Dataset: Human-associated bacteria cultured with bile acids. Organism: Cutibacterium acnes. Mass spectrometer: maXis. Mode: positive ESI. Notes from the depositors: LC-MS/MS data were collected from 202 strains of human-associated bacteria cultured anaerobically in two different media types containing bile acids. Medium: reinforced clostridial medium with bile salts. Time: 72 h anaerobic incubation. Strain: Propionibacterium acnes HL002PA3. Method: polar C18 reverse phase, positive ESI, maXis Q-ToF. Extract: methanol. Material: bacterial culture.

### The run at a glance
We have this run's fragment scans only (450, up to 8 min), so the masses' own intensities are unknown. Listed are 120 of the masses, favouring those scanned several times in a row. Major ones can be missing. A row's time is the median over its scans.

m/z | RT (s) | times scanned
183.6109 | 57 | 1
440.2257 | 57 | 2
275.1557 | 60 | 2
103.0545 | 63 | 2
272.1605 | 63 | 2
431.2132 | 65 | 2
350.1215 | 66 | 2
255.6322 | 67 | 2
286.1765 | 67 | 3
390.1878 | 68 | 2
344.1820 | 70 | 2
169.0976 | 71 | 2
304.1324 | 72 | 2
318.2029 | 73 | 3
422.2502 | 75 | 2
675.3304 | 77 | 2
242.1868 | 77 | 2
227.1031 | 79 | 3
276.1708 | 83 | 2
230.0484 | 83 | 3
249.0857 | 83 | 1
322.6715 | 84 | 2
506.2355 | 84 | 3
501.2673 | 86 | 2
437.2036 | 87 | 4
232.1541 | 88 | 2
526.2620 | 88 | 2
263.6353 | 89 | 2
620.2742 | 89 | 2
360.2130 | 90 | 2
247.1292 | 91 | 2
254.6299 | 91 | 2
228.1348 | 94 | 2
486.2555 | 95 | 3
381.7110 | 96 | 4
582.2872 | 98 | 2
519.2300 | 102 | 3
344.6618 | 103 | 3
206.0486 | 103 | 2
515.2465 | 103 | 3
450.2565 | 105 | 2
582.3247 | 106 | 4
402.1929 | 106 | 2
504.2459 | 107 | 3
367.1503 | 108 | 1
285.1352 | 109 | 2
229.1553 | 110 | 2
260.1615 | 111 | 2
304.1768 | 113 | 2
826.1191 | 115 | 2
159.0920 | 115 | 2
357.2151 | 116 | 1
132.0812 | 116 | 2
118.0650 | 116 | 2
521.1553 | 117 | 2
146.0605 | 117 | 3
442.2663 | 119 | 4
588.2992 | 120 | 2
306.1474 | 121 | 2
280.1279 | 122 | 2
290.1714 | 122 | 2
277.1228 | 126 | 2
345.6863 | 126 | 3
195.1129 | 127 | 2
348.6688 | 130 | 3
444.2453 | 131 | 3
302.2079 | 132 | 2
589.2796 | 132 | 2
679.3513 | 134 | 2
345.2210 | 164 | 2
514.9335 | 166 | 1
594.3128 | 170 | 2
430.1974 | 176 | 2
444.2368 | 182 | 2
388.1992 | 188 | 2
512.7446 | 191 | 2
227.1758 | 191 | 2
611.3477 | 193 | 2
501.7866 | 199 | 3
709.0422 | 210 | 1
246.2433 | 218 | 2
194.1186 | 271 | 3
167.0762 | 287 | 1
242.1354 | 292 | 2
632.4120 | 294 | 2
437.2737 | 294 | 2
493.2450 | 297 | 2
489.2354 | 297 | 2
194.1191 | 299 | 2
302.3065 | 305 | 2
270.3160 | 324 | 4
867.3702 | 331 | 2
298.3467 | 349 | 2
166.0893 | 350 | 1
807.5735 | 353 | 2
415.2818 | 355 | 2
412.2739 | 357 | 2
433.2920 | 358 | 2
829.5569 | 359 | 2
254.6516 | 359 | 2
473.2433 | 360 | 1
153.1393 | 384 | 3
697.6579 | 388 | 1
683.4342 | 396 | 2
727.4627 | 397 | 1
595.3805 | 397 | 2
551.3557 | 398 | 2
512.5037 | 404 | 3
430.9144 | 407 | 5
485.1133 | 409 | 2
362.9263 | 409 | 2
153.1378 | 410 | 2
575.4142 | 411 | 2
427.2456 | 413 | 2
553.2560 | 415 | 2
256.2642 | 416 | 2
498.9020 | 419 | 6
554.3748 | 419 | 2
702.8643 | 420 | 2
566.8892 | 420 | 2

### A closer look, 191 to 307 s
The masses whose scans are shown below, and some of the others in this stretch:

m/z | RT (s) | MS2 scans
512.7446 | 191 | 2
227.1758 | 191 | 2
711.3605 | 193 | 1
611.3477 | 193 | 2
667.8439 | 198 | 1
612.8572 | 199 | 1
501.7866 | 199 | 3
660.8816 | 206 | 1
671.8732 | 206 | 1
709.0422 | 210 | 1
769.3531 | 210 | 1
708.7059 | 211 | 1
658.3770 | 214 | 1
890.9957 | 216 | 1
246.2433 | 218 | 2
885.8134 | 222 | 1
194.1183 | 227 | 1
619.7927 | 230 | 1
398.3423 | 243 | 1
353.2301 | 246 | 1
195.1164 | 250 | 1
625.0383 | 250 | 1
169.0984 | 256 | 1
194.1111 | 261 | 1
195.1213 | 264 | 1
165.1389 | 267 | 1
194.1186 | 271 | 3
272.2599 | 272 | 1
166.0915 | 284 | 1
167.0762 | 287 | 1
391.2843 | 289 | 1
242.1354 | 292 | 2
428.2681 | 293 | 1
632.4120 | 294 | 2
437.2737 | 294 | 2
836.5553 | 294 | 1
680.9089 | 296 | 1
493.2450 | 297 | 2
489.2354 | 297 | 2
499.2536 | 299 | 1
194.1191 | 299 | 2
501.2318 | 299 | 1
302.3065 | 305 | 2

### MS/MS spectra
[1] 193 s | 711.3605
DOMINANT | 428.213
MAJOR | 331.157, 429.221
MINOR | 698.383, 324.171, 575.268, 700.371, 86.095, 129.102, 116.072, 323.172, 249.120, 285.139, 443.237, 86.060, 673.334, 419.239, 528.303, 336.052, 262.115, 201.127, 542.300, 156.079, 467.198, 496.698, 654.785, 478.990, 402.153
By mass alone: 129.102 C6H13N2O+, 86.095 C5H12N+, 86.060 C4H8NO+. Often a marker: 86.095 (leucine or isoleucine immonium); isomers are possible. No formula scored well. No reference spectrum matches.

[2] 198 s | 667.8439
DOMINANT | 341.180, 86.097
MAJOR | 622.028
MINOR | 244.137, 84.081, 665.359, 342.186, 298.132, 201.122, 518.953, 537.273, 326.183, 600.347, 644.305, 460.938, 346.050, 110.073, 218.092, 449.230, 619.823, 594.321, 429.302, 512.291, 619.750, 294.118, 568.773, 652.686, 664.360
By mass alone: 86.097 C5H12N+, 84.081 C5H10N+. Often a marker: 86.097 (leucine or isoleucine immonium), 84.081 (lysine or pipecolate immonium); isomers are possible. No formula scored well. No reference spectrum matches.

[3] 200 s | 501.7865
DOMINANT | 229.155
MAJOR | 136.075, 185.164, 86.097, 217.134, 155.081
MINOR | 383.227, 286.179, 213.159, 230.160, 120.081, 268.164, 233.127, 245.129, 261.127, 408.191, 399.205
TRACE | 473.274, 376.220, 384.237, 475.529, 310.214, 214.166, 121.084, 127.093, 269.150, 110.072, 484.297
By mass alone: 120.081 C8H10N+, 86.097 C5H12N+. Often a marker: 120.081 (phenylalanine immonium), 86.097 (leucine or isoleucine immonium); isomers are possible. No formula scored well. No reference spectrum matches.

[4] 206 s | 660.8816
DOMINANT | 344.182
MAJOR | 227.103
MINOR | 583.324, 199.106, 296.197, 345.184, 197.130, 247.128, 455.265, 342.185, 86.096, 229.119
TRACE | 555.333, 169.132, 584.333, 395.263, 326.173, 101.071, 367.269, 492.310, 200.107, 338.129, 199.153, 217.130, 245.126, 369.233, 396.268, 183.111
By mass alone: 101.071 C4H9N2O+, 86.096 C5H12N+. No formula scored well. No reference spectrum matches.

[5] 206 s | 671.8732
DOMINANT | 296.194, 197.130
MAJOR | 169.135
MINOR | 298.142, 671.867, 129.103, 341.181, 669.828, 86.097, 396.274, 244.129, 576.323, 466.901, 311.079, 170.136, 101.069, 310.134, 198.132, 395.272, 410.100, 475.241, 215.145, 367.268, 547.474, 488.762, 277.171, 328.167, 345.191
By mass alone: 86.097 C5H12N+. Often a marker: 86.097 (leucine or isoleucine immonium); isomers are possible. No formula scored well. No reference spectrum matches.

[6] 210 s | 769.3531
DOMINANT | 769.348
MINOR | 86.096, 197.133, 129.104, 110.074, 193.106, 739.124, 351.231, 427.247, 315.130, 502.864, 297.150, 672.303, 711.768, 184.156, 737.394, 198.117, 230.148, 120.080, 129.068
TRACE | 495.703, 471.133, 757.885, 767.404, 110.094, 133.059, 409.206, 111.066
C39H50N6NaO9+; most likely C39H50N6O9 as [M+Na]+. No structure assigned. Another ion of the same compound would help confirm this.
Annotated peaks: 86.096 C5H12N+ | 110.094 C5H13NNa+ | 120.080 C8H10N+ | 184.156 C8H18N5+ | 197.133 C15H17+ | 230.148 C8H21N3NaO3+ | 297.150 C19H21O3+ | 769.348 C39H50N6NaO9+ (precursor)

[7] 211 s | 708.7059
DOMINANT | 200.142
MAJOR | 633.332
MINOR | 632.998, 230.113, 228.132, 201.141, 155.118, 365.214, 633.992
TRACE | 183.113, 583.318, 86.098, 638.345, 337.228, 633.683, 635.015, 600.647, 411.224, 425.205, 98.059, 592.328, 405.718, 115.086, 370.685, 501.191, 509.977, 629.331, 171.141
By mass alone: 155.118 C8H15N2O+, 115.086 C5H11N2O+. No formula scored well. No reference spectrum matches.

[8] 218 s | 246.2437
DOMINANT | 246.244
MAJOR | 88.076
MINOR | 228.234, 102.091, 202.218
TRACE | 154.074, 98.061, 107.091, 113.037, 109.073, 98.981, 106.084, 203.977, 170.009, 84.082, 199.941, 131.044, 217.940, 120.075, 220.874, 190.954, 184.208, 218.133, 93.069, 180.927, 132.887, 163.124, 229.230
Tentative composition C14H32NO2+.

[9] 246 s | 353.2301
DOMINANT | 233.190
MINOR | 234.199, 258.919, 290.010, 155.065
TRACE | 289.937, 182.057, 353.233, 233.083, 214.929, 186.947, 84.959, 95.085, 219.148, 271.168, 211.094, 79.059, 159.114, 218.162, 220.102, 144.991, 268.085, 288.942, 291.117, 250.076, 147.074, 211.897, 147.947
Tentative composition C20H33O5+. A better scan would help confirm this.
Annotated peaks: 95.085 C7H11+ | 233.190 C16H25O+ | 271.168 C18H23O2+ | 353.233 C20H33O5+ (precursor)

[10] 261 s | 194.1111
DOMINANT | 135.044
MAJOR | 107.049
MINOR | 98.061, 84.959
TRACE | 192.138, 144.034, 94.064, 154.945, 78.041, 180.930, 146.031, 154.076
No formula scored well. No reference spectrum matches.

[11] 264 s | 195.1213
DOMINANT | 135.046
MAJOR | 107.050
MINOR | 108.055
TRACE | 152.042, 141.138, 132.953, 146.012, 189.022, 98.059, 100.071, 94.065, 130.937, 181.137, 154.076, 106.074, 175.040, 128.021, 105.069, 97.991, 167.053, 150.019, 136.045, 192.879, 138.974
Tentative composition C11H16NO2+. What was isolated is the M+1 isotope of that ion.

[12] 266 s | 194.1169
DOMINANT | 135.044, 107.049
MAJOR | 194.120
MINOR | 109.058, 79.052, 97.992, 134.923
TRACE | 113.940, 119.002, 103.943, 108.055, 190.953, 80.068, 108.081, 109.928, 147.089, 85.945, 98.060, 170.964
Ion formula C11H16NO2+; adduct and structure open. A better scan would help confirm this.
Annotated peaks: 98.060 C5H8NO+ | 107.049 C7H7O+ | 108.081 C7H10N+ | 135.044 C8H7O2+

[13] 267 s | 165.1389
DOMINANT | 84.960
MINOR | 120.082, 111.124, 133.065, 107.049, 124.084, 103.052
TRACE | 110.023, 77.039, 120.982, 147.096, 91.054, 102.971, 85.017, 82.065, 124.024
Mass differences fit C2H7N to 120.082. By mass alone: 91.054 C7H7+, 82.065 C5H8N+, 77.039 C6H5+. No formula scored well. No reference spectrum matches.

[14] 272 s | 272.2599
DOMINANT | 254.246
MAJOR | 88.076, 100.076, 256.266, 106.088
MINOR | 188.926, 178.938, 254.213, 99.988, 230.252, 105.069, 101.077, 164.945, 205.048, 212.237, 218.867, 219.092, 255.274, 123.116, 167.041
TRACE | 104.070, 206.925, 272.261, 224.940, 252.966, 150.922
Tentative composition C16H34NO2+.

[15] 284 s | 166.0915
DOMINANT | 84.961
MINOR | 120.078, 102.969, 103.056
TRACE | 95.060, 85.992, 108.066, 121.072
No formula scored well. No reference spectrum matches.

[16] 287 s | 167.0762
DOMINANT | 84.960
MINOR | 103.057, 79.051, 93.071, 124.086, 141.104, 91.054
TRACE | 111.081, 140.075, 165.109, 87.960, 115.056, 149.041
By mass alone: 91.054 C7H7+. No formula scored well. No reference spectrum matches.

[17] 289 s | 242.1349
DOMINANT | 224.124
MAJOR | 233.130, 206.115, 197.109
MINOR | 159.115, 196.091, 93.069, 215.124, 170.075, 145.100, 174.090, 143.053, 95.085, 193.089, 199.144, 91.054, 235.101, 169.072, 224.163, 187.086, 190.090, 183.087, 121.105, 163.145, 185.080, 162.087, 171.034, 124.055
Mass differences fit H2O to 224.124, HCN to 215.124. No formula scored well. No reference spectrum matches.

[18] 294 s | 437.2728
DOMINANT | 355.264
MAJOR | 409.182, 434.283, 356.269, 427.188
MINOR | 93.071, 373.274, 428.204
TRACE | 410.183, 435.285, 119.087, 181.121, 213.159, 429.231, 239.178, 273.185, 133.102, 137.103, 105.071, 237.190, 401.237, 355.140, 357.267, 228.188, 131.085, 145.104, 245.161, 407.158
Tentative composition C25H41O4S+. A better scan would help confirm this.
Annotated peaks: 93.071 C7H9+ | 131.085 C10H11+ | 145.104 C8H17S+ | 273.185 C18H25O2+ | 355.264 C24H35O2+ | 373.274 C24H37O3+

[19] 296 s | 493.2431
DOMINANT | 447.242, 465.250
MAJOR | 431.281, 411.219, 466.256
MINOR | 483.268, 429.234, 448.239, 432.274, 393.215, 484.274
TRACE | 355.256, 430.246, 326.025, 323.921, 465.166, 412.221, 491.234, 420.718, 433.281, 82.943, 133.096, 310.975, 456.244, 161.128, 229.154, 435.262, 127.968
Tentative composition C27H33N4O5+. A better scan would help confirm this.

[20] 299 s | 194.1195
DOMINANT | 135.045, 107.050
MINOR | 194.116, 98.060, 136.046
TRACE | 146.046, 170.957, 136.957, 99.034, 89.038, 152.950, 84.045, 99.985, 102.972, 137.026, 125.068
Mass differences fit C3H9N to 135.045. By mass alone: 107.050 C7H7O+, 84.045 C4H6NO+. No formula scored well. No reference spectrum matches.

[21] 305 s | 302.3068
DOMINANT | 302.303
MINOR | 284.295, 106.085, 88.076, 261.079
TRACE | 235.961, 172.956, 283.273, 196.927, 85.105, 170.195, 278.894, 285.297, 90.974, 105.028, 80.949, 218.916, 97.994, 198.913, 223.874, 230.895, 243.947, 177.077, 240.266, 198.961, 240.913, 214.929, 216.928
Tentative composition C18H40NO2+.

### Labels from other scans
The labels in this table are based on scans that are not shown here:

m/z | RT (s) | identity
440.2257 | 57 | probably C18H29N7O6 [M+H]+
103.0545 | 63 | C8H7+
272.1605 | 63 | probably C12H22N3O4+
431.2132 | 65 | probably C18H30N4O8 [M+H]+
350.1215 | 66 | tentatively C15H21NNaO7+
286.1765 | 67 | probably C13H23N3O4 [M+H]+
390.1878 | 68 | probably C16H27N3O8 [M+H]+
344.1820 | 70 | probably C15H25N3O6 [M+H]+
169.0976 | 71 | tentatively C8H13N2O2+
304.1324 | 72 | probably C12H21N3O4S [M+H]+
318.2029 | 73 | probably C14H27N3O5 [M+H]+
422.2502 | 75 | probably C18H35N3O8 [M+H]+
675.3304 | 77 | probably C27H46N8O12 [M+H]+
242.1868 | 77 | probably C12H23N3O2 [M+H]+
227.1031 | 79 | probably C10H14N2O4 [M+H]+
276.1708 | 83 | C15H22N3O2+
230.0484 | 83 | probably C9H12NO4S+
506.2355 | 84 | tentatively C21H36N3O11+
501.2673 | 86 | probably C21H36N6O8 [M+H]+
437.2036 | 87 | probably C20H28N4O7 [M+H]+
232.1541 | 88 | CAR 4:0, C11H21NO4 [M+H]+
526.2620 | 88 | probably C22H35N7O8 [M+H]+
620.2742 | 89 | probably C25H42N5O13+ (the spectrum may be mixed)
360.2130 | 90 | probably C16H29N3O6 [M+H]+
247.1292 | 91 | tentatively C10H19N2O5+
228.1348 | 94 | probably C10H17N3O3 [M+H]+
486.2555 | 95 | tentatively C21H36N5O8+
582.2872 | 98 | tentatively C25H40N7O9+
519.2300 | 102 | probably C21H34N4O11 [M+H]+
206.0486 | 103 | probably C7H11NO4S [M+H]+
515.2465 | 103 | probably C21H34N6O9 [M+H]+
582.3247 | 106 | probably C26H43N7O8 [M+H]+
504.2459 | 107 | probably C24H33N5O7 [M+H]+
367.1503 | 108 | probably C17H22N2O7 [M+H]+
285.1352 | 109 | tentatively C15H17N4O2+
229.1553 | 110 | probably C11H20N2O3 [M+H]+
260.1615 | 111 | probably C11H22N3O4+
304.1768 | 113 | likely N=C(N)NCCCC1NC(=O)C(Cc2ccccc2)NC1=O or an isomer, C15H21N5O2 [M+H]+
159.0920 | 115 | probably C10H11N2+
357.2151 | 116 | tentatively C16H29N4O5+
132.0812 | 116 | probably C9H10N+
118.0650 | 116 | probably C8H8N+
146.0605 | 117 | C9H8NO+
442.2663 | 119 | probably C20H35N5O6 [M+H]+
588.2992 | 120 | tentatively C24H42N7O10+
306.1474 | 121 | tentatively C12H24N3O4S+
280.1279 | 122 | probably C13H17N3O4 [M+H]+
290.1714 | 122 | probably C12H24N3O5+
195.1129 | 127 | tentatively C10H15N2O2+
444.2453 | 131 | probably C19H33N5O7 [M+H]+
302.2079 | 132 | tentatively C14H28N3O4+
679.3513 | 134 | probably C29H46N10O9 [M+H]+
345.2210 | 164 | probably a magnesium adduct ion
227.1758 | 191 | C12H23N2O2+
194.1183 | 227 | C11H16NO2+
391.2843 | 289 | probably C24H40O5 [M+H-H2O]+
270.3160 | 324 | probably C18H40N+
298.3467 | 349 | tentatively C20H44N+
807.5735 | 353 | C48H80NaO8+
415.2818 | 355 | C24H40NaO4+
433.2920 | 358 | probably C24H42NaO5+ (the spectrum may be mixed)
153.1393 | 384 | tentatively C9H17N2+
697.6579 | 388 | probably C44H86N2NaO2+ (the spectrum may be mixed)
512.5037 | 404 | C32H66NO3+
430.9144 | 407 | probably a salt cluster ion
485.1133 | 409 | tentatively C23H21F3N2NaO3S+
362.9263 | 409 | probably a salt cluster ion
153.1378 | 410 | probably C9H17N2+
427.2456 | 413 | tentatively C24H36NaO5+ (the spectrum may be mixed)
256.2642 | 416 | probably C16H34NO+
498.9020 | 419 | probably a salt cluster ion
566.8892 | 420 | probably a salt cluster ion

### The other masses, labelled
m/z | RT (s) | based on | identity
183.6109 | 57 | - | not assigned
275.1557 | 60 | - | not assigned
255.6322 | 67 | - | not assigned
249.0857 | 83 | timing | probably [M+Na]+ of the molecule that gives 227.1031 (C10H14N2O4)
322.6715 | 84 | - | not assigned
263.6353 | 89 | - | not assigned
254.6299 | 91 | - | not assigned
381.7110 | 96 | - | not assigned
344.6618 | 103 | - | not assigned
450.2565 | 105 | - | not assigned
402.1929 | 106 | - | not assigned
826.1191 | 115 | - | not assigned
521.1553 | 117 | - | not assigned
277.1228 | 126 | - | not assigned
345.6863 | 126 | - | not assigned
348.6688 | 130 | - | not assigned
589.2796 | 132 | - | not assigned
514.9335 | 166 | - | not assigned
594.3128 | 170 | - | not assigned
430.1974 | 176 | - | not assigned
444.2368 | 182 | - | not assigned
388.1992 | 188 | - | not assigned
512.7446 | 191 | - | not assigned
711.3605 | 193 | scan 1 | not assigned
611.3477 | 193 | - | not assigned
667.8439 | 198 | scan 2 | not assigned
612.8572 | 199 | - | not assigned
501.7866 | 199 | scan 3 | not assigned
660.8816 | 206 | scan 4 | not assigned
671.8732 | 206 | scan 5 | not assigned
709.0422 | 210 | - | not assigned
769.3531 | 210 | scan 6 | probably C39H50N6O9 [M+Na]+
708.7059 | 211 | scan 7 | not assigned
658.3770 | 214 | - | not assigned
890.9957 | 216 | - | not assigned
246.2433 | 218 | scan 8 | tentatively C14H32NO2+
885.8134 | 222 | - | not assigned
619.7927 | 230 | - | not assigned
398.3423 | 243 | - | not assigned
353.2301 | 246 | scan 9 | tentatively C20H33O5+
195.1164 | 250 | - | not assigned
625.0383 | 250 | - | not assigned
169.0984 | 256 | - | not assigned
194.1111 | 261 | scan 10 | not assigned
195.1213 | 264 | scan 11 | perhaps an isotope peak of C11H16NO2+
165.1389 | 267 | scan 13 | not assigned
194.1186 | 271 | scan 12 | probably C11H16NO2+
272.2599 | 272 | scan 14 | tentatively C16H34NO2+
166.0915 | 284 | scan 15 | not assigned
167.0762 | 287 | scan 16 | not assigned
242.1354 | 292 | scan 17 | not assigned
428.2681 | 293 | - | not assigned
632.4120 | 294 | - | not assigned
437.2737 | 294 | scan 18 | tentatively C25H41O4S+
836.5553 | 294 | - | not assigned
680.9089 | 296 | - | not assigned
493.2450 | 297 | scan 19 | tentatively C27H33N4O5+
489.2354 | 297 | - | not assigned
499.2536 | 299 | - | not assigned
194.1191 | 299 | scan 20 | not assigned
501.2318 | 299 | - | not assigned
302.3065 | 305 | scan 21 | tentatively C18H40NO2+
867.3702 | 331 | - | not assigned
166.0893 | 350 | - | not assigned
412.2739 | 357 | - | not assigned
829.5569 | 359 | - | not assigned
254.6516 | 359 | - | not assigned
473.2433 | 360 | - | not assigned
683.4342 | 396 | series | likely an ethoxylated polymer, one of a series 44.026 Da apart in neutral mass
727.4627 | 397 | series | likely an ethoxylated polymer, one of a series 44.026 Da apart in neutral mass
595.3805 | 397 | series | likely an ethoxylated polymer, one of a series 44.026 Da apart in neutral mass
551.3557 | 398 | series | likely an ethoxylated polymer, one of a series 44.026 Da apart in neutral mass
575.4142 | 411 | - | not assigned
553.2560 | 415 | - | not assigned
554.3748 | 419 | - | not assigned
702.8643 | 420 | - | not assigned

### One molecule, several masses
- At 79 s, 2 masses probably come from one molecule, C10H14N2O4: 227.1031 [M+H]+ and 249.0857 [M+Na]+.